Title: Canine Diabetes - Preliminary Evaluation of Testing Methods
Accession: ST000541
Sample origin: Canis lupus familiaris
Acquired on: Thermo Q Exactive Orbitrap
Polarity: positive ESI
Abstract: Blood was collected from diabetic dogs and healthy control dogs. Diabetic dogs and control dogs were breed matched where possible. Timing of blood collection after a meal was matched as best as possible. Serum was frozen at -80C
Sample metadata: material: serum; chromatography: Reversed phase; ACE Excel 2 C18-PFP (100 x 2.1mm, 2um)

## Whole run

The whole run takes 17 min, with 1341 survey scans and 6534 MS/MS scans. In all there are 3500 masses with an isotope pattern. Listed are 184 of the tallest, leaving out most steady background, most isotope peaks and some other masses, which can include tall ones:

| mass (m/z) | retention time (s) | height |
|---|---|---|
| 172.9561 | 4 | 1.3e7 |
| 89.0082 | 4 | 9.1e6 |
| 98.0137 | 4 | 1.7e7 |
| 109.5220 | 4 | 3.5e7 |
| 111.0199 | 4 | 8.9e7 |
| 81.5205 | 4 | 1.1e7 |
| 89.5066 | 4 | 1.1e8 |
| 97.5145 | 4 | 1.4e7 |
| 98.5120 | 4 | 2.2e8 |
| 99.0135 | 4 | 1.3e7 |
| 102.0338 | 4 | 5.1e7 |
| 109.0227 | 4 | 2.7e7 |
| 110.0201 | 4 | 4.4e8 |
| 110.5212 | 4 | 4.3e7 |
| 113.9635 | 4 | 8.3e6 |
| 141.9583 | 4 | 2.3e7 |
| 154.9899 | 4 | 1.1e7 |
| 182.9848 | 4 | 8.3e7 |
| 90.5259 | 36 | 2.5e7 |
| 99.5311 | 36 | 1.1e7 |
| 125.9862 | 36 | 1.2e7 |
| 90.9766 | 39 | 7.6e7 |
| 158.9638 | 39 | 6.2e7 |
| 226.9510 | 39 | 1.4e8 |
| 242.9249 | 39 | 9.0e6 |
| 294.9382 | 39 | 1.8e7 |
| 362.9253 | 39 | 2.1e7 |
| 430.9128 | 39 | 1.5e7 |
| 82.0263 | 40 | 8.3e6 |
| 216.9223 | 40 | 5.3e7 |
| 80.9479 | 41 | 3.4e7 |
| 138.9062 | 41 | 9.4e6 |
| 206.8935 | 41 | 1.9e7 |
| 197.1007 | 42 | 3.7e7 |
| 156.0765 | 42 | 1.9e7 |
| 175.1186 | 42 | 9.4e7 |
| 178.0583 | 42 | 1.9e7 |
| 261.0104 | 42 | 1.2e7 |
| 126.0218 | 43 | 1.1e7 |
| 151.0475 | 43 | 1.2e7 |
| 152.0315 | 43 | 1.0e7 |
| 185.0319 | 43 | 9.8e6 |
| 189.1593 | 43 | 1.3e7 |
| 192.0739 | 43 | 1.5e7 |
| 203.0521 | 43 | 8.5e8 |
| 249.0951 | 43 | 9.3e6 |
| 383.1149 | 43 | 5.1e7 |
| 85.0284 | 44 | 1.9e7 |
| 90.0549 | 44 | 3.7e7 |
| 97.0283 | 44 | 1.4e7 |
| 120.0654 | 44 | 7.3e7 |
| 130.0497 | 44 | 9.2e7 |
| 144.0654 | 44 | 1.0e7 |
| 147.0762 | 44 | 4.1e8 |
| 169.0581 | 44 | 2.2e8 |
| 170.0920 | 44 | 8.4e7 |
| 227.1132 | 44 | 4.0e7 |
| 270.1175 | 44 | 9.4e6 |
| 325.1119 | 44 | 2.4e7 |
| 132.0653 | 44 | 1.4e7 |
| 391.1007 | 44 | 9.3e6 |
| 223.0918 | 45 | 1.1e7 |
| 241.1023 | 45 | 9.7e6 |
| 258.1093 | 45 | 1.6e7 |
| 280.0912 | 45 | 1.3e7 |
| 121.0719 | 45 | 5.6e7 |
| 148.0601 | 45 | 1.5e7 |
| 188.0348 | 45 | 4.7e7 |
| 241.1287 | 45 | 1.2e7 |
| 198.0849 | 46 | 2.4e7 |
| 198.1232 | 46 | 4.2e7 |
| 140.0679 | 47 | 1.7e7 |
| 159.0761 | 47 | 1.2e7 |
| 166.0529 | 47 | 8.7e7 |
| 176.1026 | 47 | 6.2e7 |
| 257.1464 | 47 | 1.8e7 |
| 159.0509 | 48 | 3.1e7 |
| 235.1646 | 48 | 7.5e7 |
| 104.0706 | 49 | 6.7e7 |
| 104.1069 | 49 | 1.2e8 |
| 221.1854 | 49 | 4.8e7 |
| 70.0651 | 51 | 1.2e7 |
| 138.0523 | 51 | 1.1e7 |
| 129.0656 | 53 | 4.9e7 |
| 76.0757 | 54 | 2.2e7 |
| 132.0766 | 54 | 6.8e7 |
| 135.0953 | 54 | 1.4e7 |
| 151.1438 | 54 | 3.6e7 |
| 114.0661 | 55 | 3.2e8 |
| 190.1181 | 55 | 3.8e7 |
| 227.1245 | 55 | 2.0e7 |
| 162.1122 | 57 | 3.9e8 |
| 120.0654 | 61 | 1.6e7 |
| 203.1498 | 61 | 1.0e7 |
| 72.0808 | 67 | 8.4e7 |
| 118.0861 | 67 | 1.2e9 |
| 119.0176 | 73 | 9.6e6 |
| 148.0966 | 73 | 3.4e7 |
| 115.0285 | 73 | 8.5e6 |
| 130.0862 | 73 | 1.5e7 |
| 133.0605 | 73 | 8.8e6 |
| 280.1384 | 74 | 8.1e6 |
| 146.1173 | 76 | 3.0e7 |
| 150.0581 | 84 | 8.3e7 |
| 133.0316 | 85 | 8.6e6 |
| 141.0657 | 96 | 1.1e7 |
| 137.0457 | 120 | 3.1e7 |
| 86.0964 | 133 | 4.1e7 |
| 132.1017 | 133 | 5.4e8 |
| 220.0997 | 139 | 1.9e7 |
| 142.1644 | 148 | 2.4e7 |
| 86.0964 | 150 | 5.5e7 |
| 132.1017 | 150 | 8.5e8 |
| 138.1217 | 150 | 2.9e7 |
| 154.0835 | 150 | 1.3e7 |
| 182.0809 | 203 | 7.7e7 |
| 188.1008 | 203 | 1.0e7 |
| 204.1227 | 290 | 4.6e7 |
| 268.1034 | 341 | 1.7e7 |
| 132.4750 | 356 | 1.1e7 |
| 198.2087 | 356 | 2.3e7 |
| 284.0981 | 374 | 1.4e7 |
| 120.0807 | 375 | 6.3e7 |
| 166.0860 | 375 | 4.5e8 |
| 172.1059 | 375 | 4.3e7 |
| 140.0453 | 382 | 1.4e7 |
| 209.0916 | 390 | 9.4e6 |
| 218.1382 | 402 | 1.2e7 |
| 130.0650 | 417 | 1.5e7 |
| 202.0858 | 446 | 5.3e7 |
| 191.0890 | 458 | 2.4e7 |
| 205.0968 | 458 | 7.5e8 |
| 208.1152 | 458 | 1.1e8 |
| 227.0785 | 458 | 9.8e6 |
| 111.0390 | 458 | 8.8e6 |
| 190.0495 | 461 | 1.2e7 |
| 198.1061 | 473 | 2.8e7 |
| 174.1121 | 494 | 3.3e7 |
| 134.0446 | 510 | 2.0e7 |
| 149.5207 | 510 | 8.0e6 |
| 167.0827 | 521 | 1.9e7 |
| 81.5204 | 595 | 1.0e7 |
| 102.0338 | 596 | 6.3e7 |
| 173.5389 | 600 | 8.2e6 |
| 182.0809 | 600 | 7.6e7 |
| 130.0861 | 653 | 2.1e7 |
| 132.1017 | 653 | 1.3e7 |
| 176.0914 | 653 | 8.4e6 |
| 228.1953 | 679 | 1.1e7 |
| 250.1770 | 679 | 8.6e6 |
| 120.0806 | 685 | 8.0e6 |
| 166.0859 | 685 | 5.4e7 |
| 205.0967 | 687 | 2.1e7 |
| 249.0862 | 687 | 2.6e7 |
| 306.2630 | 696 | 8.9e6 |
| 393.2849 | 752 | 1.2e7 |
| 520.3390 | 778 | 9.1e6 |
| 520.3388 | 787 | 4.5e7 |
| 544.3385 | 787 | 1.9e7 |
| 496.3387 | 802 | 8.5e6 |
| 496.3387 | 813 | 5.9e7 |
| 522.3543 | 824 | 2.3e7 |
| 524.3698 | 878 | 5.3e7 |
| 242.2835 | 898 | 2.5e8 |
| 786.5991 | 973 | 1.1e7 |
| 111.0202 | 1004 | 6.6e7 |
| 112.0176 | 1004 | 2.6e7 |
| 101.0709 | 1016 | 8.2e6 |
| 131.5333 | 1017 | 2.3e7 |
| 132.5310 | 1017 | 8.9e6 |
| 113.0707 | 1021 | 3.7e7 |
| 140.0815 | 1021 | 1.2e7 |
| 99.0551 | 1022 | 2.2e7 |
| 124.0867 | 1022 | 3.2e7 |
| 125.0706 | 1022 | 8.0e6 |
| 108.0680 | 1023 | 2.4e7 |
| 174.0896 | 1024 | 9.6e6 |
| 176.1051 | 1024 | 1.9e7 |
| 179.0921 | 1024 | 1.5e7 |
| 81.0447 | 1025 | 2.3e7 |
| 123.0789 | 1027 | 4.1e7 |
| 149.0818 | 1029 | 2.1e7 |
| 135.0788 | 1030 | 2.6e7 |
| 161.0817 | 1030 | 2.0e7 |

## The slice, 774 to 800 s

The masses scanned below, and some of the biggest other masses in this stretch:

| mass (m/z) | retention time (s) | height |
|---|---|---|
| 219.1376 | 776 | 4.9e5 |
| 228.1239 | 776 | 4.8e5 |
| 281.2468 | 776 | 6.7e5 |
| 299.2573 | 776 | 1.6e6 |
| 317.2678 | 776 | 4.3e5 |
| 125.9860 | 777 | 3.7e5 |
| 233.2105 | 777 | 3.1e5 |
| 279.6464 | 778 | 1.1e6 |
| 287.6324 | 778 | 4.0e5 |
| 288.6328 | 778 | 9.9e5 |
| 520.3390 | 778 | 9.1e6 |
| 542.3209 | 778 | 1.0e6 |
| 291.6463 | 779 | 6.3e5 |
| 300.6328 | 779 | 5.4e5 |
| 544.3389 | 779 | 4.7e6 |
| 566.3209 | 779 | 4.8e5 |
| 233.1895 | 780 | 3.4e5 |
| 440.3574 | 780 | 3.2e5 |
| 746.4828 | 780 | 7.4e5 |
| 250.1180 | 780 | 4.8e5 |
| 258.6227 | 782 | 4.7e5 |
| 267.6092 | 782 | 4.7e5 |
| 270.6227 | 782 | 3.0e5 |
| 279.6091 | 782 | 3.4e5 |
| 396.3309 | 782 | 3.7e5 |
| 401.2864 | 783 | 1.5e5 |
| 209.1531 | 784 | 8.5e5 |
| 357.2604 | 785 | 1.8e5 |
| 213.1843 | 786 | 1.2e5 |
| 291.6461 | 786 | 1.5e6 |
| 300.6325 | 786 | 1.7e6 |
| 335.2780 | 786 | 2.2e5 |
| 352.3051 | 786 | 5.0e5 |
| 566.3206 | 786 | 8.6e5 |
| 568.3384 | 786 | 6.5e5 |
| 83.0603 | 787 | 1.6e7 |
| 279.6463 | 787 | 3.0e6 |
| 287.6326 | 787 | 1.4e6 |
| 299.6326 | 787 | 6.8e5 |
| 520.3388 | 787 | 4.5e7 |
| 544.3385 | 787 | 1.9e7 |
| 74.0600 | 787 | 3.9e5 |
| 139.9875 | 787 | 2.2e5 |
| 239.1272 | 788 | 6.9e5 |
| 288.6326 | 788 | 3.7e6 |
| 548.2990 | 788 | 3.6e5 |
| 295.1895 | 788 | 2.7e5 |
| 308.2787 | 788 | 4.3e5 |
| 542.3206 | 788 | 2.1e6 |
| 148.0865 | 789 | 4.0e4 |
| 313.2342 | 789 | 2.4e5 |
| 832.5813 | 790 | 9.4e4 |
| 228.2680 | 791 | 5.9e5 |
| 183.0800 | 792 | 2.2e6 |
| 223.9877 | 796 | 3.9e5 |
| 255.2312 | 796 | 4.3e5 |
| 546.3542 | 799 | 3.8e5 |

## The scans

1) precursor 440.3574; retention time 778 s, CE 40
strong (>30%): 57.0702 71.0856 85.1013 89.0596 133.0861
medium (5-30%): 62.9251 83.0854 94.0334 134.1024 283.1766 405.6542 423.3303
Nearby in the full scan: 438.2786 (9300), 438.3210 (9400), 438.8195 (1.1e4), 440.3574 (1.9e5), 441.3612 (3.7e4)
[M+NH4]+ of C22H46O7; a weak lead is CCCCCCCCCCOCCOCCOCCOCCOCCOCCO or something close to it. (p = 0.62).
Annotated peaks:
423.3303 = C22H47O7+
133.0861 = C6H13O3+
89.0596 = C4H9O2+
85.1013 = C6H13+
83.0854 = C6H11+
71.0856 = C5H11+
57.0702 = C4H9+

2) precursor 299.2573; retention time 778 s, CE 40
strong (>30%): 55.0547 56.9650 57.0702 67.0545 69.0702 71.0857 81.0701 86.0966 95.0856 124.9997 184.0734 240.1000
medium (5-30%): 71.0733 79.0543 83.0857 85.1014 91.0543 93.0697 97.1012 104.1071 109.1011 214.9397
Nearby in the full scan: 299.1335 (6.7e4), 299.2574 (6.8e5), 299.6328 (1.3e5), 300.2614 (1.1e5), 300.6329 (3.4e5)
Not annotated.

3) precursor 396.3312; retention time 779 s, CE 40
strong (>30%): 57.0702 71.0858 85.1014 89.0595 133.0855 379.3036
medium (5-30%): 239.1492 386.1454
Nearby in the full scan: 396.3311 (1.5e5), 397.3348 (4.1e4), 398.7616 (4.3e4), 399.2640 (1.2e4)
[M+NH4]+ of C20H42O6; a weak lead is 2-[2-[2-[2-(2-decoxyethoxy)ethoxy]ethoxy]ethoxy]ethanol, CCCCCCCCCCOCCOCCOCCOCCOCCO or something close to it. (p = 0.51). Likely class: Organooxygen compounds.
Annotated peaks:
239.1492 = C10H23O6+
133.0855 = C6H13O3+
89.0595 = C4H9O2+
85.1014 = C6H13+
71.0858 = C5H11+
57.0702 = C4H9+

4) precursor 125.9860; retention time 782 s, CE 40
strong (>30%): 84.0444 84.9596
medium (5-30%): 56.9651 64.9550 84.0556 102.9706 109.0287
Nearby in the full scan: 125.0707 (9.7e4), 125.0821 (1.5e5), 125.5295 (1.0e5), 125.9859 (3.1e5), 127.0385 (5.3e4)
Likely calcium adduct ion: CaC3H4NO2+. (p = 0.65)

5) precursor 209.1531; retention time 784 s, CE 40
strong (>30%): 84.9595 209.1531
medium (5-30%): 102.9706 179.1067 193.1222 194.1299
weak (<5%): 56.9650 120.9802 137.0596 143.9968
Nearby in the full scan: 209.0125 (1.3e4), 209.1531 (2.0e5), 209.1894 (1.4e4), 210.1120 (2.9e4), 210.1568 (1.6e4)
Ion formula probably C13H21O2+. This scan alone may not settle the call.

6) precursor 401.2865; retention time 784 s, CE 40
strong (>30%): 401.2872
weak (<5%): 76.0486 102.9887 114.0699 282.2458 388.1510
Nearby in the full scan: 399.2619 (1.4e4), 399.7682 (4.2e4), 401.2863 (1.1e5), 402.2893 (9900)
Comes out with scan 3, and the two masses fit one molecule, C20H42O6, as [M+NH4]+ there and [M+Na]+ here. So this ion is probably C20H42NaO6+.

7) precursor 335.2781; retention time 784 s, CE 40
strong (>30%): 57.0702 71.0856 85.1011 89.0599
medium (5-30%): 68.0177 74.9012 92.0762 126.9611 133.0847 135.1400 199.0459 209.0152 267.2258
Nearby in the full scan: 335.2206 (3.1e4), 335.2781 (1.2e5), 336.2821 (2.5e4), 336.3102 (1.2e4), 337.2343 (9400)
Ion C18H39O5+, likely [M+H]+ of C18H38O5; structure open. This scan alone may not settle the call. (p = 0.83).
Candidates for C18H38O5 [M+H]+, with the chance of each:
2-[2-[2-(2-decoxyethoxy)ethoxy]ethoxy]ethanol, CCCCCCCCCCOCCOCCOCCOCCO: 0.34
2-[2-(2-dodecylperoxyethoxy)ethoxy]ethanol, CCCCCCCCCCCCOOCCOCCOCCO: 0.06
1-dodecoxy-2-[2-(2-hydroxyethoxy)ethoxy]ethanol, CCCCCCCCCCCCOC(O)COCCOCCO: 0.04
other: 0.56
Annotated peaks:
85.1011 = C6H13+
71.0856 = C5H11+
57.0702 = C4H9+

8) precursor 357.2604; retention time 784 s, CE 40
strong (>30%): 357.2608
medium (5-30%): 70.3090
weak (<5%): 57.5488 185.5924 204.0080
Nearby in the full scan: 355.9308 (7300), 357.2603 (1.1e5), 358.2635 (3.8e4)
Comes out with scan 7, and together they fit one molecule, C18H38O5, as [M+H]+ there and [M+Na]+ here. The ion is then C18H38NaO5+.

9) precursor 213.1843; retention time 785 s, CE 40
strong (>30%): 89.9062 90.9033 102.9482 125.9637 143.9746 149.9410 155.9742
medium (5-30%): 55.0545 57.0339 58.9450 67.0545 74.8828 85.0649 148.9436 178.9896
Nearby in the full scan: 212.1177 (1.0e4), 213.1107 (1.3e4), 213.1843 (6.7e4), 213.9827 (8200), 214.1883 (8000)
Reads as inorganic or metal-containing ion. (p = 0.80)

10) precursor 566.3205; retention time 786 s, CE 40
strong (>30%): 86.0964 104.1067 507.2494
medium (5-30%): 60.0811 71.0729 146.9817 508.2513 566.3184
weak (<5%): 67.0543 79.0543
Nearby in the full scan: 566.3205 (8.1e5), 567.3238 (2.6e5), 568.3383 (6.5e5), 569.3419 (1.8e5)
A weak lead: LPC 20:4, C28H50NO7P, [M+Na]+. (p = 0.55).
Annotated peaks:
566.3184 = precursor
507.2494 = C25H41NaO7P+
146.9817 = C2H5NaO4P+
104.1067 = C5H14NO+
86.0964 = C5H12N+
79.0543 = C6H7+
67.0543 = C5H7+
60.0811 = C3H10N+

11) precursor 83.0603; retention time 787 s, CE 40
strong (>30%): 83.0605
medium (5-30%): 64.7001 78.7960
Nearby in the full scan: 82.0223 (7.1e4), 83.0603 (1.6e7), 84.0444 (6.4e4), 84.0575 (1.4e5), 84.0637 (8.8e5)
Ion formula C4H7N2+; adduct and structure open. This scan alone may not settle the call.

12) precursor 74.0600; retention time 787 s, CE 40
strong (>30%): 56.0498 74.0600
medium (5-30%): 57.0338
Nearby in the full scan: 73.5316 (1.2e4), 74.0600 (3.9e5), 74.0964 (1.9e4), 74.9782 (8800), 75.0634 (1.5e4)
Tentatively Aminoacetone, CC(=O)CN (C3H7NO, [M+H]+). (p = 0.52).
Candidates for C3H7NO [M+H]+, with the chance of each:
Aminoacetone, CC(=O)CN: 0.52
other: 0.48
Annotated peaks:
74.0600 = precursor
57.0338 = C3H5O+
56.0498 = C3H6N+

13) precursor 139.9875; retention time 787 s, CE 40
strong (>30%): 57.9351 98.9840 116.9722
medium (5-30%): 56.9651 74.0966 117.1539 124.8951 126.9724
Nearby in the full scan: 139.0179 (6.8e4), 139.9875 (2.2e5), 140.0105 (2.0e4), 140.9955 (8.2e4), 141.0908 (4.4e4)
Reads as inorganic or metal-containing ion. (p = 0.80)

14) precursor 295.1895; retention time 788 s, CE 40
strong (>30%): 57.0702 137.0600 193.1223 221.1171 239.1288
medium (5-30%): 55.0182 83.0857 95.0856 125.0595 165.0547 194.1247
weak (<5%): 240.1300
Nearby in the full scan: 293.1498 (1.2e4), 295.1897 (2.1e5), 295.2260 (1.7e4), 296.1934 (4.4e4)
Ion C17H27O4+, likely [M+H]+ of C17H26O4; structure open. (p = 0.78).
Annotated peaks:
221.1171 = C13H17O3+
193.1223 = C12H17O2+
165.0547 = C9H9O3+
137.0600 = C8H9O2+
125.0595 = C7H9O2+
95.0856 = C7H11+
83.0857 = C6H11+
57.0702 = C4H9+
55.0182 = C3H3O+

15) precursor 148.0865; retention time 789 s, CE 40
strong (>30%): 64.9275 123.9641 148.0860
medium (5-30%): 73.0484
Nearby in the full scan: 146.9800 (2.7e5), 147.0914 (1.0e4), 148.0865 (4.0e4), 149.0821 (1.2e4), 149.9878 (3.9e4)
Reads as inorganic or metal-containing ion. This scan alone may not settle the call. (p = 0.78)

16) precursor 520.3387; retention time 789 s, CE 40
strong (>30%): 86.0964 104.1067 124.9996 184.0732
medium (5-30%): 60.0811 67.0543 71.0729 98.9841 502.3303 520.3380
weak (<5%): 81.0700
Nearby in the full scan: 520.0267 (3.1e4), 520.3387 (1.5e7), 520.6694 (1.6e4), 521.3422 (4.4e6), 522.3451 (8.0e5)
Lipid: LPC 18:2 (C26H50NO7P, [M+H]+). The chain is known only by its carbons and double bonds.
Annotated peaks:
520.3380 = precursor
502.3303 = C26H49NO6P+
184.0732 = C5H15NO4P+
124.9996 = C2H6O4P+
104.1067 = C5H14NO+
98.9841 = H4O4P+
86.0964 = C5H12N+
81.0700 = C6H9+
67.0543 = C5H7+
60.0811 = C3H10N+

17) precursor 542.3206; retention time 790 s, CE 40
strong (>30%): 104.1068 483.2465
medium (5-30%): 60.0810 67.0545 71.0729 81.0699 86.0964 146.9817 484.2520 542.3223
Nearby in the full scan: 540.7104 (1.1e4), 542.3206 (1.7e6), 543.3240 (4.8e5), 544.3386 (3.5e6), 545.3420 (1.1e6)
Comes out with scan 16, and together they fit one molecule, C26H50NO7P, as [M+H]+ there and [M+Na]+ here. The ion is then C26H50NNaO7P+.
Annotated peaks:
542.3223 = precursor
483.2465 = C23H41NaO7P+
146.9817 = C2H5NaO4P+
104.1068 = C5H14NO+
86.0964 = C5H12N+
81.0699 = C6H9+
67.0545 = C5H7+
60.0810 = C3H10N+

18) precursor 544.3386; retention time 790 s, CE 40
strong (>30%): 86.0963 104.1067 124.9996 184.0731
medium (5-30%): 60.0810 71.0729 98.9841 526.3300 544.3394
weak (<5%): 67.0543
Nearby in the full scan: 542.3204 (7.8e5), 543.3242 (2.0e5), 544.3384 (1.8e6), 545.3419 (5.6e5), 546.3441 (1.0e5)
Elutes with scan 10, and together they fit one molecule, C28H50NO7P, as [M+Na]+ there and [M+H]+ here. [M+H]+ of LPC 20:4, C28H50NO7P (rule-based lipid annotation). Double-bond position and branching are not determined.
Annotated peaks:
544.3394 = precursor
526.3300 = C28H49NO6P+
184.0731 = C5H15NO4P+
124.9996 = C2H6O4P+
104.1067 = C5H14NO+
98.9841 = H4O4P+
86.0963 = C5H12N+
67.0543 = C5H7+
60.0810 = C3H10N+

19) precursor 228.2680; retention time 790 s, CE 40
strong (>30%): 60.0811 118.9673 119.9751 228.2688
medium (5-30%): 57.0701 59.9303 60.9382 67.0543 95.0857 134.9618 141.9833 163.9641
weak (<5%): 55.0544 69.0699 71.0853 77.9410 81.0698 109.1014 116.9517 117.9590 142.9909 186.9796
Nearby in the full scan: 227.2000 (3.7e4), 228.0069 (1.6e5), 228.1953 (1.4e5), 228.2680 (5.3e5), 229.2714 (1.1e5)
Ion formula C15H34N+; adduct and structure open.

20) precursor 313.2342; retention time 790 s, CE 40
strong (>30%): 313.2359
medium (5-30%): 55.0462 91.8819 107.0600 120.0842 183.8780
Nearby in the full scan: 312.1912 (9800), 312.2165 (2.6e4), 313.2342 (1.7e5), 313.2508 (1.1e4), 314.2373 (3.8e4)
Ion formula C16H34NaO4+; adduct and structure open. This ion alone may not settle the call.

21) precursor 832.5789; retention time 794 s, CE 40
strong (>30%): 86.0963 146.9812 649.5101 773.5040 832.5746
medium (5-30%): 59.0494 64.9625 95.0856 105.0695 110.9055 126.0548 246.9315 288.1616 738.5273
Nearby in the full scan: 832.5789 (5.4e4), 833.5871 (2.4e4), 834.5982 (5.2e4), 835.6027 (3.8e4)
Unknown.

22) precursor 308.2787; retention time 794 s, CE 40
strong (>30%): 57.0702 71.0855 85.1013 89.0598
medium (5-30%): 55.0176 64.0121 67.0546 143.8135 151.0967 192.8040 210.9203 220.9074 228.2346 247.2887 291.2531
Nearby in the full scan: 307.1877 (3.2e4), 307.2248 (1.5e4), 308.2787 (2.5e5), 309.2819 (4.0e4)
Ion C16H38NO4+, likely [M+NH4]+ of C16H34O4; structure open. (p = 0.89).
Candidates for C16H34O4 [M+NH4]+, with the chance of each:
2-[2-(2-decoxyethoxy)ethoxy]ethanol, CCCCCCCCCCOCCOCCOCCO: 0.49
2-[2-[2-(8-methylnonoxy)ethoxy]ethoxy]ethanol, CC(C)CCCCCCCOCCOCCOCCO: 0.14
2-[2-[2-(3-methylnonoxy)ethoxy]ethoxy]ethanol, CCCCCCC(C)CCOCCOCCOCCO: 0.06
2-[2-[2-(7-methylnonoxy)ethoxy]ethoxy]ethanol, CCC(C)CCCCCCOCCOCCOCCO: 0.04
other: 0.27
Annotated peaks:
291.2531 = C16H35O4+
151.0967 = C6H15O4+
85.1013 = C6H13+
71.0855 = C5H11+
67.0546 = C5H7+
57.0702 = C4H9+
55.0176 = C3H3O+

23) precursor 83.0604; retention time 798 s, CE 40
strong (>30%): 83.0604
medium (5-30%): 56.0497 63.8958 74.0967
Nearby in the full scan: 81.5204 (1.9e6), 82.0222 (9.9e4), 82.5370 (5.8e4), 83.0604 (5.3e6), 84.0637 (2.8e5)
Ion C4H7N2+, likely [M+H]+ of C4H6N2; structure open.

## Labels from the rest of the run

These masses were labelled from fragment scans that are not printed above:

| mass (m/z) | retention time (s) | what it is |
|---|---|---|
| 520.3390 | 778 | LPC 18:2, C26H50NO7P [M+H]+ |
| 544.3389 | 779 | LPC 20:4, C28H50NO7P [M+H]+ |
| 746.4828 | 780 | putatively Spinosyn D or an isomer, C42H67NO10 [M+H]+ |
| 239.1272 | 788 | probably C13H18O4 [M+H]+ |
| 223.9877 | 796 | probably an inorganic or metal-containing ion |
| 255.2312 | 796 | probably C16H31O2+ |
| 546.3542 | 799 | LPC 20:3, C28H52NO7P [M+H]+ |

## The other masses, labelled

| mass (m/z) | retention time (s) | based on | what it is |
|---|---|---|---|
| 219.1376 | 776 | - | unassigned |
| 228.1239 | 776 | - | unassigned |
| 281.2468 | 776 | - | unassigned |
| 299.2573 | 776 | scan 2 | unassigned |
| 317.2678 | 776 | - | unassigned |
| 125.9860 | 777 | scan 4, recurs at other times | probably a calcium adduct ion (perhaps background, or a peak's tail) |
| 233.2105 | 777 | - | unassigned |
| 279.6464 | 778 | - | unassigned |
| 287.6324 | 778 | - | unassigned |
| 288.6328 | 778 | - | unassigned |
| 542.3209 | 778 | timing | probably [M+Na]+ of the molecule that gives 520.3390 (LPC 18:2) |
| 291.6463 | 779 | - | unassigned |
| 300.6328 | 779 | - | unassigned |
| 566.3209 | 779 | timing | probably [M+Na]+ of the molecule that gives 544.3389 (LPC 20:4) |
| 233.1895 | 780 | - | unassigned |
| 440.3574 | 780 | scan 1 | tentatively CCCCCCCCCCOCCOCCOCCOCCOCCOCCO or an isomer, C22H46O7 [M+NH4]+, usually a lab contaminant |
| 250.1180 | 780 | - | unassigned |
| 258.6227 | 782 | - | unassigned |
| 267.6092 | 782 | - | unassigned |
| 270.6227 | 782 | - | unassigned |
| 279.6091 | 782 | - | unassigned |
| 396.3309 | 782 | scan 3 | tentatively 2-[2-[2-[2-(2-decoxyethoxy)ethoxy]ethoxy]ethoxy]ethanol or an isomer, C20H42O6 [M+NH4]+, usually a lab contaminant |
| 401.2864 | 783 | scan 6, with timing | probably [M+Na]+ of the molecule that gives 396.3309 (C20H42O6), usually a lab contaminant |
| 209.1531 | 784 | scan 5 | tentatively C13H21O2+ |
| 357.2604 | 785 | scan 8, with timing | probably [M+Na]+ of the molecule that gives 335.2780 (C18H38O5) |
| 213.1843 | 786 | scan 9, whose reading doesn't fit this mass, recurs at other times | unassigned (perhaps background, or a peak's tail) |
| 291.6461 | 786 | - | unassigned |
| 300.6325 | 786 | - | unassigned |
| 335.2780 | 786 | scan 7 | probably C18H38O5 [M+H]+ |
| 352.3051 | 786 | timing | probably [M+NH4]+ of the molecule that gives 335.2780 (C18H38O5) |
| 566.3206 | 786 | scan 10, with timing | probably [M+Na]+ of the molecule that gives 544.3385 (LPC 20:4) |
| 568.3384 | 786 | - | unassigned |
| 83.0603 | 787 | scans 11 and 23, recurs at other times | probably C4H6N2 [M+H]+ (perhaps background, or a peak's tail) |
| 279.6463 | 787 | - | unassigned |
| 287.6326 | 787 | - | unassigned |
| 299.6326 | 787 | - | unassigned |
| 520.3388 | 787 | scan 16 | LPC 18:2, C26H50NO7P [M+H]+ |
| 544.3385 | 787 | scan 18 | LPC 20:4, C28H50NO7P [M+H]+ |
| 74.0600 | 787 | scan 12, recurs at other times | tentatively Aminoacetone, C3H7NO [M+H]+ (perhaps background, or a peak's tail) |
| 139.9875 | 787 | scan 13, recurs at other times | probably an inorganic or metal-containing ion (perhaps background, or a peak's tail) |
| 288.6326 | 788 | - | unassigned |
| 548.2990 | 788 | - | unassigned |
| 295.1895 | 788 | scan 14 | probably C17H26O4 [M+H]+ |
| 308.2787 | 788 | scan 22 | probably C16H34O4 [M+NH4]+ |
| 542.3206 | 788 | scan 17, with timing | probably [M+Na]+ of the molecule that gives 520.3388 (LPC 18:2) |
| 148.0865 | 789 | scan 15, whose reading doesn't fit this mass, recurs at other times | unassigned (perhaps background, or a peak's tail) |
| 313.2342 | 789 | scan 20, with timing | probably [M+Na]+ of the molecule that gives 308.2787 (C16H34O4) |
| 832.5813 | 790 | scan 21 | unassigned |
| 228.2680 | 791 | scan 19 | probably C15H34N+ |
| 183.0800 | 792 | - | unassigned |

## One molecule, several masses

- At 778 s, 2 masses probably come from one molecule, LPC 18:2 (C26H50NO7P): 520.3390 [M+H]+ and 542.3209 [M+Na]+.
- At 779 s, 2 masses probably come from one molecule, LPC 20:4 (C28H50NO7P): 544.3389 [M+H]+ and 566.3209 [M+Na]+.
- At 782 s, 2 masses probably come from one molecule, tentatively 2-[2-[2-[2-(2-decoxyethoxy)ethoxy]ethoxy]ethoxy]ethanol or an isomer (C20H42O6), usually a lab contaminant: 396.3309 [M+NH4]+ and 401.2864 [M+Na]+.
- At 786 s, 3 masses probably come from one molecule, C18H38O5: 335.2780 [M+H]+, 357.2604 [M+Na]+ and 352.3051 [M+NH4]+.
- At 787 s, 2 masses probably come from one molecule, LPC 18:2 (C26H50NO7P): 520.3388 [M+H]+ and 542.3206 [M+Na]+.
- At 787 s, 2 masses probably come from one molecule, LPC 20:4 (C28H50NO7P): 544.3385 [M+H]+ and 566.3206 [M+Na]+.
- At 788 s, 2 masses probably come from one molecule, C16H34O4: 308.2787 [M+NH4]+ and 313.2342 [M+Na]+.